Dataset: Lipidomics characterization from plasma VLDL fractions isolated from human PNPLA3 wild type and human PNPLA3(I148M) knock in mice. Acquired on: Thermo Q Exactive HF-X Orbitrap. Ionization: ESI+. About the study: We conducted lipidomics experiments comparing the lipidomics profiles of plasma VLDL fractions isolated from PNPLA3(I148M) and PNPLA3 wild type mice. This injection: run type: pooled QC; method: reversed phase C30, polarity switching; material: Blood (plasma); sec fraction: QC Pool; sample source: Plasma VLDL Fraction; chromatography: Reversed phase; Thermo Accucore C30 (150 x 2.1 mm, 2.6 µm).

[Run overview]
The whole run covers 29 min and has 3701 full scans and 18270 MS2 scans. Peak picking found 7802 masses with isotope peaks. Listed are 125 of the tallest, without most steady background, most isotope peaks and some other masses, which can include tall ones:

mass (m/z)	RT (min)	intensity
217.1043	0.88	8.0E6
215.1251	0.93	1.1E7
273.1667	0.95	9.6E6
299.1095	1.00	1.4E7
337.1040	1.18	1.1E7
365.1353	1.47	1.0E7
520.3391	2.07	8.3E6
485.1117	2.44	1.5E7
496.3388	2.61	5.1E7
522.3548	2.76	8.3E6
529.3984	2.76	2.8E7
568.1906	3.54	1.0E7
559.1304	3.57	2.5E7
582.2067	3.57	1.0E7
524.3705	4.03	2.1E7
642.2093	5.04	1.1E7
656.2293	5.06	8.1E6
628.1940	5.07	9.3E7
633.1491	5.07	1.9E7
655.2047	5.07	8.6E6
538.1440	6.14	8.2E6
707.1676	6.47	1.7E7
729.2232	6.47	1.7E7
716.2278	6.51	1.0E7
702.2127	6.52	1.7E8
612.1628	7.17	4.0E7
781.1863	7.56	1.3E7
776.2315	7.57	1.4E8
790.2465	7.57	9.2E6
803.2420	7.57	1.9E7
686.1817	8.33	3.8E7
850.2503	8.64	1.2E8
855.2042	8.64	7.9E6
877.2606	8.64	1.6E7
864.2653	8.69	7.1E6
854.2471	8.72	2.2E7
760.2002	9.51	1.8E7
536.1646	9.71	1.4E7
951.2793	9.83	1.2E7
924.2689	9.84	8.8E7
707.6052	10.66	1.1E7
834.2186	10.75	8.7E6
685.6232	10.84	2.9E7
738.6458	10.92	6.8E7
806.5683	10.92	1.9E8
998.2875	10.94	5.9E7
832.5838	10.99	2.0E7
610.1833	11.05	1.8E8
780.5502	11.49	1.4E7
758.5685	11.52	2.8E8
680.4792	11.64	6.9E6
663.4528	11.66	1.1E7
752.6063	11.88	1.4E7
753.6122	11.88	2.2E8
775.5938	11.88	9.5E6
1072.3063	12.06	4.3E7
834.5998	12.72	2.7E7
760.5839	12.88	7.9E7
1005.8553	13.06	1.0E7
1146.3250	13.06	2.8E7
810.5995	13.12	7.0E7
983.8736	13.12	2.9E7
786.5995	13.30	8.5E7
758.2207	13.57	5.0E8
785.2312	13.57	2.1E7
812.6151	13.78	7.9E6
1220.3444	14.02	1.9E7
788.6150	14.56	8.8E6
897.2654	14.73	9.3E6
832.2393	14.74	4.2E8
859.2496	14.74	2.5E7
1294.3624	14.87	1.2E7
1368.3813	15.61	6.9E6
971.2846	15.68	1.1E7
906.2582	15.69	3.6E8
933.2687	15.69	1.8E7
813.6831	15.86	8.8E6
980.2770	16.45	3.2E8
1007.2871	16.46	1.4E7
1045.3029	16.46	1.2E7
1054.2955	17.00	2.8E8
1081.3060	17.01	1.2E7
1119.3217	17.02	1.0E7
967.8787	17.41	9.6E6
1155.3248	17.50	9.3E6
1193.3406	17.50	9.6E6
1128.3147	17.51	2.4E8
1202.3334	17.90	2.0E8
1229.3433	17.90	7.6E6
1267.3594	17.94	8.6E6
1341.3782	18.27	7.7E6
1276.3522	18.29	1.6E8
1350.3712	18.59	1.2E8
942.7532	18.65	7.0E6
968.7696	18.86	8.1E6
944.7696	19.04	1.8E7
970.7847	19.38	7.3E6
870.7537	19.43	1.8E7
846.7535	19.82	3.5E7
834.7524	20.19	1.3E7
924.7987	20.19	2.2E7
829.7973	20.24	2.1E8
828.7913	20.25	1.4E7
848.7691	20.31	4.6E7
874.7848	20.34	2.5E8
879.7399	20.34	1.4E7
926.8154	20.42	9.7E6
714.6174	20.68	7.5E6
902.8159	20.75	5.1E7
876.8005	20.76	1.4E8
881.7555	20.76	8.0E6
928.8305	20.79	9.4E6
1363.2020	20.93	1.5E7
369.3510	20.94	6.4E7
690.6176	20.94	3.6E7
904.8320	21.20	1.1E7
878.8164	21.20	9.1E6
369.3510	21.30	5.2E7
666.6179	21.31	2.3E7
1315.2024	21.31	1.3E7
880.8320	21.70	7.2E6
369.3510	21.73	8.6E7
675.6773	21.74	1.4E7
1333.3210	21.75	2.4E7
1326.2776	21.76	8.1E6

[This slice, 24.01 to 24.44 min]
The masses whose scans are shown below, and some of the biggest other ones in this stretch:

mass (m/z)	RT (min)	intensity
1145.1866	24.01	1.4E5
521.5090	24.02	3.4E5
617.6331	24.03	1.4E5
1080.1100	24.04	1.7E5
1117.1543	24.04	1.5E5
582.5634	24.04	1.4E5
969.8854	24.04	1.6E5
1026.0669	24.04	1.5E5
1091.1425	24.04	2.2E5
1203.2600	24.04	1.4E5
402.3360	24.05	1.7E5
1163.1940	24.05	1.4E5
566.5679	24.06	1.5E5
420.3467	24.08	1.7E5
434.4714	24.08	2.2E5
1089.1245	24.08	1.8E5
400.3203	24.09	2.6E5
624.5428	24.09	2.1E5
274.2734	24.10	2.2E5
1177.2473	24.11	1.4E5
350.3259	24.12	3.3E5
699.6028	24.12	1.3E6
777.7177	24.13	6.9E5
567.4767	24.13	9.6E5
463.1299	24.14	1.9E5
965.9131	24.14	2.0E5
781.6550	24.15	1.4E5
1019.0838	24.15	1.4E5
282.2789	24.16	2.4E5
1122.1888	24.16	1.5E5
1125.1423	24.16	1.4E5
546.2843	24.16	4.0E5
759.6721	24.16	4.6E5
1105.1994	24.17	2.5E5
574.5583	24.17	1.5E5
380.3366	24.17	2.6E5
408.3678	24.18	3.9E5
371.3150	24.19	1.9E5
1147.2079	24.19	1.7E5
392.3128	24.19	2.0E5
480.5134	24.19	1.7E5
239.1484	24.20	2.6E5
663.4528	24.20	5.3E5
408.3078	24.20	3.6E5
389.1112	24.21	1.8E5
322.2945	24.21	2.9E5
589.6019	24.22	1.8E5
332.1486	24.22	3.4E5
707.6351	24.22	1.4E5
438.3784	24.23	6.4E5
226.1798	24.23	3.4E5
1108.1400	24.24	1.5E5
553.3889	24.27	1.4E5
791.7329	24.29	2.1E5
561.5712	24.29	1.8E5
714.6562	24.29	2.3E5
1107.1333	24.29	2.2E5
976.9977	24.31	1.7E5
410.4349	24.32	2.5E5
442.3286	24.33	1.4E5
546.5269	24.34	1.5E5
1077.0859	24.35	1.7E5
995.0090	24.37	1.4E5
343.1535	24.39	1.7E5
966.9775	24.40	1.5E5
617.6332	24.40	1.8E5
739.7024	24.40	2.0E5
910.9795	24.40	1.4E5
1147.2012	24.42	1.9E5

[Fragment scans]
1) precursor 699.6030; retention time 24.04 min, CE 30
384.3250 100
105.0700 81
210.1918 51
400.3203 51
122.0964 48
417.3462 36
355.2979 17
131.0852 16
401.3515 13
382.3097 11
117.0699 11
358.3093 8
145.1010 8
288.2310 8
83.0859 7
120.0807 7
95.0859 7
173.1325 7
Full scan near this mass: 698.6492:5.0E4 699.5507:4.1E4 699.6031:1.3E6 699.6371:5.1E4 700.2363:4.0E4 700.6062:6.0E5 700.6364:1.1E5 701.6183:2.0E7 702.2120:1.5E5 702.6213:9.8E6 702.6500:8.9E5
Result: Assigned ions: 400.3203 C26H42NO2+, 122.0964 C8H12N+, 105.0700 C8H9+. Best ion formula, uncertain: C44H79N2O4+. Estimated probability 0.64.
Structure candidates for C44H78N2O4 [M+H]+, most likely first:
- CCCCCCC(O)CC=CCCCCCCCC(=O)NCc1cccc(CNC(=O)CCCCCCCCCCC(O)CCCCCC)c1 (in silico) (0.15)
- something else (0.85)

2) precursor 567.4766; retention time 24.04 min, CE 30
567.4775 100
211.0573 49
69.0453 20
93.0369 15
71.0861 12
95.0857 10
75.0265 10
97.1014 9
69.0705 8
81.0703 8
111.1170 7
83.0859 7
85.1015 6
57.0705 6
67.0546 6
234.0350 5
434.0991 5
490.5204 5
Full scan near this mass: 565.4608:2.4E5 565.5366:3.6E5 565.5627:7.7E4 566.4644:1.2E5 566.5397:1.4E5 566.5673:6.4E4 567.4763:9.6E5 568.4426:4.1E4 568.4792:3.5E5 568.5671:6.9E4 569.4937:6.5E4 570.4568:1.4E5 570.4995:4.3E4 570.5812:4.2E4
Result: Low-mass fragments fit 97.1014 C7H13+, 95.0857 C7H11+, 81.0703 C6H9+, 71.0861 C5H11+, 69.0453 C3H5N2+.

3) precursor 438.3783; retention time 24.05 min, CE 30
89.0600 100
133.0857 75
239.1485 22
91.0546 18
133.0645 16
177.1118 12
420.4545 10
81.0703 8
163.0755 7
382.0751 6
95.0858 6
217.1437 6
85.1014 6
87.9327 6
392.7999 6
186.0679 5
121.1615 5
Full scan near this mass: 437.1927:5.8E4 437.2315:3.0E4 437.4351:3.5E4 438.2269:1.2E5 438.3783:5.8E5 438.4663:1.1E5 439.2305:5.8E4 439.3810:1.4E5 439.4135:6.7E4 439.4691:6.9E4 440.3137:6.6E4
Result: Assigned ions: 239.1485 C10H23O6+, 133.0645 C9H9O+, 91.0546 C7H7+. [M+NH4]+ of C23H48O6; a weak lead is 2-[2-[2-[2-(2-tridecoxyethoxy)ethoxy]ethoxy]ethoxy]ethanol, CCCCCCCCCCCCCOCCOCCOCCOCCOCCO or something close to it. Estimated probability 0.52. Likely class: Organooxygen compounds.
Structure candidates for C23H48O6 [M+NH4]+, most likely first:
- 2-[2-[2-[2-(2-tridecoxyethoxy)ethoxy]ethoxy]ethoxy]ethanol, CCCCCCCCCCCCCOCCOCCOCCOCCOCCO (0.25)
- something else (0.75)

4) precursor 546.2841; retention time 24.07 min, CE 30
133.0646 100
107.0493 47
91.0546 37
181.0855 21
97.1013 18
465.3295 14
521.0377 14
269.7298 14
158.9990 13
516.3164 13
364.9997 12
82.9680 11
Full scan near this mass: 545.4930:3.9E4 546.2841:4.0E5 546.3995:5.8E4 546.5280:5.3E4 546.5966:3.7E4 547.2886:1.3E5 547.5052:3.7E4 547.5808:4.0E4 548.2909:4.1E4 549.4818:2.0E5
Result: Low-mass fragments fit 133.0646 C9H9O+, 107.0493 C7H7O+, 97.1013 C7H13+, 91.0546 C7H7+.

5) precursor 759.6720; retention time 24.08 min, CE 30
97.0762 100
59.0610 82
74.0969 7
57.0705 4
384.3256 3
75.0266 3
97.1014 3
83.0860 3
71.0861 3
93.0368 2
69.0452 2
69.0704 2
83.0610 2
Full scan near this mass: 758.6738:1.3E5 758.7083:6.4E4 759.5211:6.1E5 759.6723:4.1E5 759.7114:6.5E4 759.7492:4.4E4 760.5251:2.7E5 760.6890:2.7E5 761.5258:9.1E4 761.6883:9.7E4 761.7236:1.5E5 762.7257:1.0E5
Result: Low-mass fragments fit 97.0762 C5H9N2+, 74.0969 C4H12N+. The spectrum may be mixed.

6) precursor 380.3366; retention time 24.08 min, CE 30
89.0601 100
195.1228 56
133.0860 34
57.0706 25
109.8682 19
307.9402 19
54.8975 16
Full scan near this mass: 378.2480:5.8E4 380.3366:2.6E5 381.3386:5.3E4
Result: Assigned ions: 195.1228 C8H19O5+, 57.0706 C4H9+. Likely 3,6,9,12-Tetraoxatetracosan-1-ol, CCCCCCCCCCCCOCCOCCOCCOCCO or a close isomer (C20H42O5, [M+NH4]+). Estimated probability 0.80. Likely class: Organooxygen compounds.
Structure candidates for C20H42O5 [M+NH4]+, most likely first:
- 3,6,9,12-Tetraoxatetracosan-1-ol, CCCCCCCCCCCCOCCOCCOCCOCCO (0.33)
- 2-[2-[2-(2-dodecan-2-yloxyethoxy)ethoxy]ethoxy]ethanol, CCCCCCCCCCC(C)OCCOCCOCCOCCO (0.09)
- 2-[2-[2-(2-dodecan-3-yloxyethoxy)ethoxy]ethoxy]ethanol, CCCCCCCCCC(CC)OCCOCCOCCOCCO (0.06)
- something else (0.52)

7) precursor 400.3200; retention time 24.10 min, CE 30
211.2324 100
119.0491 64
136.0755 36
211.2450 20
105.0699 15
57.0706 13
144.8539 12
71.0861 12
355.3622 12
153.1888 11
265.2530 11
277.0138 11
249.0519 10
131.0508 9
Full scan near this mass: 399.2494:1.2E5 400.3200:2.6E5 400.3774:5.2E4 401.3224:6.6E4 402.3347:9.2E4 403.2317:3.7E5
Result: Low-mass fragments fit 136.0755 C8H10NO+, 105.0699 C8H9+, 71.0861 C5H11+.

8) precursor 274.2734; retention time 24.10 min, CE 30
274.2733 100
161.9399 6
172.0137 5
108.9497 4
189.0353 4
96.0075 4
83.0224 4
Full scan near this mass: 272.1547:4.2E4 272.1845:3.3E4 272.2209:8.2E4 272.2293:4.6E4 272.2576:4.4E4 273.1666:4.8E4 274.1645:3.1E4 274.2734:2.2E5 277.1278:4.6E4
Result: Best ion formula, uncertain: C16H36NO2+.

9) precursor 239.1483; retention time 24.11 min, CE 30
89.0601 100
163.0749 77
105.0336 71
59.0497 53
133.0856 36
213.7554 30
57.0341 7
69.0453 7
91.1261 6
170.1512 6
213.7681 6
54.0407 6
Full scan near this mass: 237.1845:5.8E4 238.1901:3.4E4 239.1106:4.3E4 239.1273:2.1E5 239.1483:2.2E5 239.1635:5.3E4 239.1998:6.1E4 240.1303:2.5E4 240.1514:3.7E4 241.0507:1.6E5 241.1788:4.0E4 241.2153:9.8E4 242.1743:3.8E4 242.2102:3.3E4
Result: Assigned product ions: 105.0336 C7H5O+, 89.0601 C4H9O2+, 59.0497 C3H7O+. [M+H]+ of C10H22O6; a weak lead is pentaethylene glycol, OCCOCCOCCOCCOCCO or something close to it. Estimated probability 0.61. The spectrum may be mixed.
Structure candidates for C10H22O6 [M+H]+, most likely first:
- pentaethylene glycol, OCCOCCOCCOCCOCCO (0.26)
- something else (0.74)

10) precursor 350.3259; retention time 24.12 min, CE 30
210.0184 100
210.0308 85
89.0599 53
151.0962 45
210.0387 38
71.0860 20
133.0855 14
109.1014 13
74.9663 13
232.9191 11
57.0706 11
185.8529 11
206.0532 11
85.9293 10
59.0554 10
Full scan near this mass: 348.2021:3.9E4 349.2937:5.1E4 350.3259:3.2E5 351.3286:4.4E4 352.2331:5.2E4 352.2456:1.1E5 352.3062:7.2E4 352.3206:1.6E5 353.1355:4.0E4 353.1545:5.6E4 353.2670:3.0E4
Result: Assigned ions: 151.0962 C6H15O4+, 109.1014 C8H13+, 71.0860 C5H11+. Best ion formula, uncertain: C19H44NO4+. Much of the strong signal is not assigned to this ion.

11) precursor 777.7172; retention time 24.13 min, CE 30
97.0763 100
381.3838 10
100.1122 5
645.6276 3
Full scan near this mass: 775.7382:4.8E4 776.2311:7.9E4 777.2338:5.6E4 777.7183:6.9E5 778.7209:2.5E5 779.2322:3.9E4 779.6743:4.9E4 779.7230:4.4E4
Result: Low-mass fragments fit 100.1122 C6H14N+, 97.0763 C5H9N2+.

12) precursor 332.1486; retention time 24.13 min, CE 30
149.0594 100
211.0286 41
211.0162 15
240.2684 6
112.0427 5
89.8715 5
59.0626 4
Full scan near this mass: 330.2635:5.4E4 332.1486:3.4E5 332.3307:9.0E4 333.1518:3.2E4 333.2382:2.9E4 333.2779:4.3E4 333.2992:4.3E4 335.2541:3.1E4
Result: Best ion formula, uncertain: C18H22NO5+. Estimated probability 0.60.

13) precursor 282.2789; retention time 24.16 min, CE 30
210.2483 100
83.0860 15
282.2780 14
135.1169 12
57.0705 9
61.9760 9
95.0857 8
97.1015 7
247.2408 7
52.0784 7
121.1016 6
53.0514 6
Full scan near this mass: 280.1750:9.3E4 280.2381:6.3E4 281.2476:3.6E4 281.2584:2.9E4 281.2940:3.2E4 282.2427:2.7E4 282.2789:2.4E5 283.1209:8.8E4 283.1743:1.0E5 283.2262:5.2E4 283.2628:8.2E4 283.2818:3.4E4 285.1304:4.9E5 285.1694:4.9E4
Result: Assigned ions: 135.1169 C10H15+, 83.0860 C6H11+, 57.0705 C4H9+. Best ion formula, uncertain: C18H36NO+. Much of the strong signal is not assigned to this ion.

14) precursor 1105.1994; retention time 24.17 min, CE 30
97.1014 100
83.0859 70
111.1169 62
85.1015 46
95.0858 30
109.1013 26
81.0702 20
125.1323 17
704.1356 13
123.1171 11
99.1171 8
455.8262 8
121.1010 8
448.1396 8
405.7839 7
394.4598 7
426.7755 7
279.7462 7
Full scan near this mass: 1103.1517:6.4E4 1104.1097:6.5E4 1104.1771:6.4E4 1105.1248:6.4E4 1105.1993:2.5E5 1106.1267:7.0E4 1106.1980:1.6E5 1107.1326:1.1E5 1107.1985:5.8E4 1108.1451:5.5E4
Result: Low-mass fragments fit 111.1169 C8H15+, 97.1014 C7H13+, 95.0858 C7H11+, 85.1015 C6H13+, 83.0859 C6H11+.

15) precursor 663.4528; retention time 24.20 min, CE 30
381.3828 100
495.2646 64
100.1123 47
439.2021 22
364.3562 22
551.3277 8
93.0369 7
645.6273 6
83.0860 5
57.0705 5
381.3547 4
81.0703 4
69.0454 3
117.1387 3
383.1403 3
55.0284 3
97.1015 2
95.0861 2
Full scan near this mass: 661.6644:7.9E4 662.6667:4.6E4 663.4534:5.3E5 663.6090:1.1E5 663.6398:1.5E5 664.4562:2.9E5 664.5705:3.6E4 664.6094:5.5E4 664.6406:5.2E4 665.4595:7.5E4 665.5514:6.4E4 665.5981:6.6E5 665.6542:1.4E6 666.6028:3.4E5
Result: Fragments: 551.3277 C34H48O4P+, 83.0860 C6H11+, 57.0705 C4H9+. C42H64O4P+; most likely C42H63O4P as [M+H]+. No structure assigned.

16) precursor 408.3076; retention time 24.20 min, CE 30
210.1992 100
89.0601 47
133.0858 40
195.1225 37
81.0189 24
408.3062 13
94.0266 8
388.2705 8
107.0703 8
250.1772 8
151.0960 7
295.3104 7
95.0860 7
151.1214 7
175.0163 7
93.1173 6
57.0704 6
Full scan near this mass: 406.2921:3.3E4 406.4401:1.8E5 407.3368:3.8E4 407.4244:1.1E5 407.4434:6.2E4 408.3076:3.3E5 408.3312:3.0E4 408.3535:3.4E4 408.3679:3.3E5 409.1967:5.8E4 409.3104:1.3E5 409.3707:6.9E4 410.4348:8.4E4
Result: Low-mass fragments fit 133.0858 C6H13O3+, 107.0703 C4H11O3+, 95.0860 C7H11+, 89.0601 C4H9O2+, 57.0704 C4H9+. The spectrum may be mixed.

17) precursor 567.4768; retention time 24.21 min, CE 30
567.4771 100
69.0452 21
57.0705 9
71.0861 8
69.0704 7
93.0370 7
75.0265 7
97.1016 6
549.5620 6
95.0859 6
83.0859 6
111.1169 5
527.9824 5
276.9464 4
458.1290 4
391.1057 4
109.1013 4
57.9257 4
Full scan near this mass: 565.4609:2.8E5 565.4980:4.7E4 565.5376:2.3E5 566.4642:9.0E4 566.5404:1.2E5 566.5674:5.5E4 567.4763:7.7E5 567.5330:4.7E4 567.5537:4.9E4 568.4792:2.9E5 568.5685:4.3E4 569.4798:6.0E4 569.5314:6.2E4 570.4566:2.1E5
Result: Low-mass fragments fit 97.1016 C7H13+, 95.0859 C7H11+, 71.0861 C5H11+, 69.0704 C5H9+, 69.0452 C3H5N2+.

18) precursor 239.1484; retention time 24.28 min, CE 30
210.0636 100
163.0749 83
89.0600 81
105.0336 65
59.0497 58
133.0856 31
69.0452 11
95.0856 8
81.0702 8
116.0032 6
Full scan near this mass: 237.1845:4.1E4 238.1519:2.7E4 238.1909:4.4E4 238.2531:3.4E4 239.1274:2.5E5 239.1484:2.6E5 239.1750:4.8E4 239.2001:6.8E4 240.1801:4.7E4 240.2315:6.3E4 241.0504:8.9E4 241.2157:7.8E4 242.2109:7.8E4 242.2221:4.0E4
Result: Peaks explained: 133.0856 C6H13O3+, 105.0336 C7H5O+, 89.0600 C4H9O2+, 59.0497 C3H7O+. Ion formula C10H23O6+; adduct and structure open. Estimated probability 0.97. The spectrum may be mixed.

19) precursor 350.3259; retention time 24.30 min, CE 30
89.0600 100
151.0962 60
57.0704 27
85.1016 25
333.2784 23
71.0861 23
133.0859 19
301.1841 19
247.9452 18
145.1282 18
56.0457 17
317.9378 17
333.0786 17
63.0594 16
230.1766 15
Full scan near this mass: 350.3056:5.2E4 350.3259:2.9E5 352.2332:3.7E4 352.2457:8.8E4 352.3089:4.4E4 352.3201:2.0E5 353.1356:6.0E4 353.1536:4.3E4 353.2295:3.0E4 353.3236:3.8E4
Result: [M+NH4]+ of C19H40O4; a weak lead is 2-[2-(2-tridecoxyethoxy)ethoxy]ethanol, CCCCCCCCCCCCCOCCOCCOCCO or something close to it. This scan alone may not settle the call. Estimated probability 0.66.

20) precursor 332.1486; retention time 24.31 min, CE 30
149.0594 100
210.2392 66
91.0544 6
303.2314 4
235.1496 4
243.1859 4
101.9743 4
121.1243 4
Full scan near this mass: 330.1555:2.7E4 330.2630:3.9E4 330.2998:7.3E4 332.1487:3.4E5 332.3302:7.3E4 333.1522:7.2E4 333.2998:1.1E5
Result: Assigned ions: 149.0594 C9H9O2+, 91.0544 C7H7+. Best ion formula, uncertain: C18H22NO5+. Estimated probability 0.80.

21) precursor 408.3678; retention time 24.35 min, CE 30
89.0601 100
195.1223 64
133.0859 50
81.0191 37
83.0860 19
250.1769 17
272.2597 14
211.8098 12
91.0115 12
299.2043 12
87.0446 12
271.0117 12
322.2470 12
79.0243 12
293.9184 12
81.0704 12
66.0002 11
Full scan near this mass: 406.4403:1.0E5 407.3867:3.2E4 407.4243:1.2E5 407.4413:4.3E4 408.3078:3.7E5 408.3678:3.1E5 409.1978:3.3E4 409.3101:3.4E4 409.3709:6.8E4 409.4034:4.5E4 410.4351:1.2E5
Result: C22H50NO5+; most likely C22H46O5 as [M+NH4]+. No structure assigned. Estimated probability 0.79. Likely class: Organooxygen compounds. This scan alone may not settle the call. The spectrum may be mixed.
Structure candidates for C22H46O5 [M+NH4]+, most likely first:
- 2-[2-[2-(2-tetradecoxyethoxy)ethoxy]ethoxy]ethanol, CCCCCCCCCCCCCCOCCOCCOCCOCCO (0.24)
- something else (0.76)

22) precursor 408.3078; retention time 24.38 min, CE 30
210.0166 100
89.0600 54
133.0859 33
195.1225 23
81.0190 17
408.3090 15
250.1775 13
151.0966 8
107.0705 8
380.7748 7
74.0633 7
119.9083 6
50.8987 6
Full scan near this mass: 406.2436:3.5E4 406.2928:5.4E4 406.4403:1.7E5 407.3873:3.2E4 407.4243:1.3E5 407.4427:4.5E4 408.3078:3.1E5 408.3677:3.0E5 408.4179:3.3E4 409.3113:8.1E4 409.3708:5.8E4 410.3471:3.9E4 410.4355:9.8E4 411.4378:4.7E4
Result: Low-mass fragments fit 151.0966 C6H15O4+, 133.0859 C6H13O3+, 107.0705 C4H11O3+, 89.0600 C4H9O2+. The spectrum may be mixed.

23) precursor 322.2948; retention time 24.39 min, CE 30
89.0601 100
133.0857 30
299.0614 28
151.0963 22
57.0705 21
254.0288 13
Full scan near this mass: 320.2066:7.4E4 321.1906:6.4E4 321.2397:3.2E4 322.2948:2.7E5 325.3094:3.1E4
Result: Peaks explained: 151.0963 C6H15O4+, 57.0705 C4H9+. [M+NH4]+ of C17H36O4; a weak lead is 2-[2-(2-undecoxyethoxy)ethoxy]ethanol, CCCCCCCCCCCOCCOCCOCCO or something close to it. Estimated probability 0.52. Likely class: Organooxygen compounds.
Structure candidates for C17H36O4 [M+NH4]+, most likely first:
- 2-[2-(2-undecoxyethoxy)ethoxy]ethanol, CCCCCCCCCCCOCCOCCOCCO (0.38)
- something else (0.62)

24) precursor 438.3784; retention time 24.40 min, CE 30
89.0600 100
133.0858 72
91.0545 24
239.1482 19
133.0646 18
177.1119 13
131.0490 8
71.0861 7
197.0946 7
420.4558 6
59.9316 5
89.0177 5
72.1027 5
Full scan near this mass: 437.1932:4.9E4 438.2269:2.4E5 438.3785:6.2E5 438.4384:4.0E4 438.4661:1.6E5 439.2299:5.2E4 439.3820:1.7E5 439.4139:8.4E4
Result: C23H52NO6+; most likely C23H48O6 as [M+NH4]+. No structure assigned. Estimated probability 0.89. Likely class: Organooxygen compounds.
Structure candidates for C23H48O6 [M+NH4]+, most likely first:
- 2-[2-[2-[2-(2-tridecoxyethoxy)ethoxy]ethoxy]ethoxy]ethanol, CCCCCCCCCCCCCOCCOCCOCCOCCOCCO (0.19)
- CCCCCCCCCCCC(C)OCCOCCOCCOCCOCCO (in silico) (0.13)
- something else (0.68)

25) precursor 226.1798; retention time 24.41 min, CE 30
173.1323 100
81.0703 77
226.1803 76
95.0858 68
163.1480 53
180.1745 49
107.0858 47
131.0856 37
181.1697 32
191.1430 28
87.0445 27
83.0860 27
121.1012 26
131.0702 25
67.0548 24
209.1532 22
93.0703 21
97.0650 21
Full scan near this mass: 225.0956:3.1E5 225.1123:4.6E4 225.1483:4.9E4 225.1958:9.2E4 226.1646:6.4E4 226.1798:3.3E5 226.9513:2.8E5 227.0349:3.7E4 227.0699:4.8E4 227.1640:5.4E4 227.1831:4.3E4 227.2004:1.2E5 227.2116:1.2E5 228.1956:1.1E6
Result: Fragments: 173.1323 C13H17+, 95.0858 C7H11+, 81.0703 C6H9+. Ion formula C13H24NO2+; adduct and structure open. Estimated probability 0.98.

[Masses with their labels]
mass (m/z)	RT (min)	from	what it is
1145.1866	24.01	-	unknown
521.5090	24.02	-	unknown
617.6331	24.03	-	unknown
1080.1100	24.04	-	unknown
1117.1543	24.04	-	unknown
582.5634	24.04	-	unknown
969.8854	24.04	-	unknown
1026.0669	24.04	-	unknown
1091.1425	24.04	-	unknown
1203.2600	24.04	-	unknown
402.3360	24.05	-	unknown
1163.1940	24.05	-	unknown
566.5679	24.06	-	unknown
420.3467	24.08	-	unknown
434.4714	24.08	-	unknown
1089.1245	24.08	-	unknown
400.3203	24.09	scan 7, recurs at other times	unknown (perhaps background, or a peak's tail)
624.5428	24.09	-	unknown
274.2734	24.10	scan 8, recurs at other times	tentatively C16H36NO2+ (perhaps background, or a peak's tail)
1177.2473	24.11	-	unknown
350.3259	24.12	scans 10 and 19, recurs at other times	tentatively 2-[2-(2-tridecoxyethoxy)ethoxy]ethanol or an isomer, C19H40O4 [M+NH4]+, usually a lab contaminant (perhaps background, or a peak's tail)
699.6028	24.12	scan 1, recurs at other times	tentatively C44H79N2O4+ (perhaps background, or a peak's tail)
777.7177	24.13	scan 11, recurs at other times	unknown (perhaps background, or a peak's tail)
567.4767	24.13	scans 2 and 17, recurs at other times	unknown (perhaps background, or a peak's tail)
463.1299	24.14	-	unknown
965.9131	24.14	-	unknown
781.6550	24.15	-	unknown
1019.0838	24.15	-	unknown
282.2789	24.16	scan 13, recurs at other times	tentatively C18H36NO+ (the spectrum may be mixed) (perhaps background, or a peak's tail)
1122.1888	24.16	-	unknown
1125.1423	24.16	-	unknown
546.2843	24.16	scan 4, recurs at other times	unknown (perhaps background, or a peak's tail)
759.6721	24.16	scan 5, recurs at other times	unknown (perhaps background, or a peak's tail)
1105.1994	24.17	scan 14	unknown
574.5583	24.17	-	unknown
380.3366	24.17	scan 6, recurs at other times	likely 3,6,9,12-Tetraoxatetracosan-1-ol or an isomer, C20H42O5 [M+NH4]+, usually a lab contaminant (perhaps background, or a peak's tail)
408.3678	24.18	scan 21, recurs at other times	probably C22H46O5 [M+NH4]+ (the spectrum may be mixed) (perhaps background, or a peak's tail)
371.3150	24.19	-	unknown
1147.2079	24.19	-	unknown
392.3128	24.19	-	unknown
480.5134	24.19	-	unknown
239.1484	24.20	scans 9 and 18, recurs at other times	tentatively pentaethylene glycol or an isomer, C10H22O6 [M+H]+ (the spectrum may be mixed), usually a lab contaminant (perhaps background, or a peak's tail)
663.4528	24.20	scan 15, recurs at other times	probably C42H63O4P [M+H]+ (perhaps background, or a peak's tail)
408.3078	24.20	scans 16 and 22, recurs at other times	unknown (perhaps background, or a peak's tail)
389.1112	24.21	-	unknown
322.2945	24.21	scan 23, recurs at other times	tentatively 2-[2-(2-undecoxyethoxy)ethoxy]ethanol or an isomer, C17H36O4 [M+NH4]+, usually a lab contaminant (perhaps background, or a peak's tail)
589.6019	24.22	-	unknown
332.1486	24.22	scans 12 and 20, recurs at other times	tentatively C18H22NO5+ (perhaps background, or a peak's tail)
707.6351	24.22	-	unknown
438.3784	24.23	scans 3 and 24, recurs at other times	tentatively 2-[2-[2-[2-(2-tridecoxyethoxy)ethoxy]ethoxy]ethoxy]ethanol or an isomer, C23H48O6 [M+NH4]+, usually a lab contaminant (perhaps background, or a peak's tail)
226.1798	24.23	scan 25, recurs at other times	C13H24NO2+ (perhaps background, or a peak's tail)
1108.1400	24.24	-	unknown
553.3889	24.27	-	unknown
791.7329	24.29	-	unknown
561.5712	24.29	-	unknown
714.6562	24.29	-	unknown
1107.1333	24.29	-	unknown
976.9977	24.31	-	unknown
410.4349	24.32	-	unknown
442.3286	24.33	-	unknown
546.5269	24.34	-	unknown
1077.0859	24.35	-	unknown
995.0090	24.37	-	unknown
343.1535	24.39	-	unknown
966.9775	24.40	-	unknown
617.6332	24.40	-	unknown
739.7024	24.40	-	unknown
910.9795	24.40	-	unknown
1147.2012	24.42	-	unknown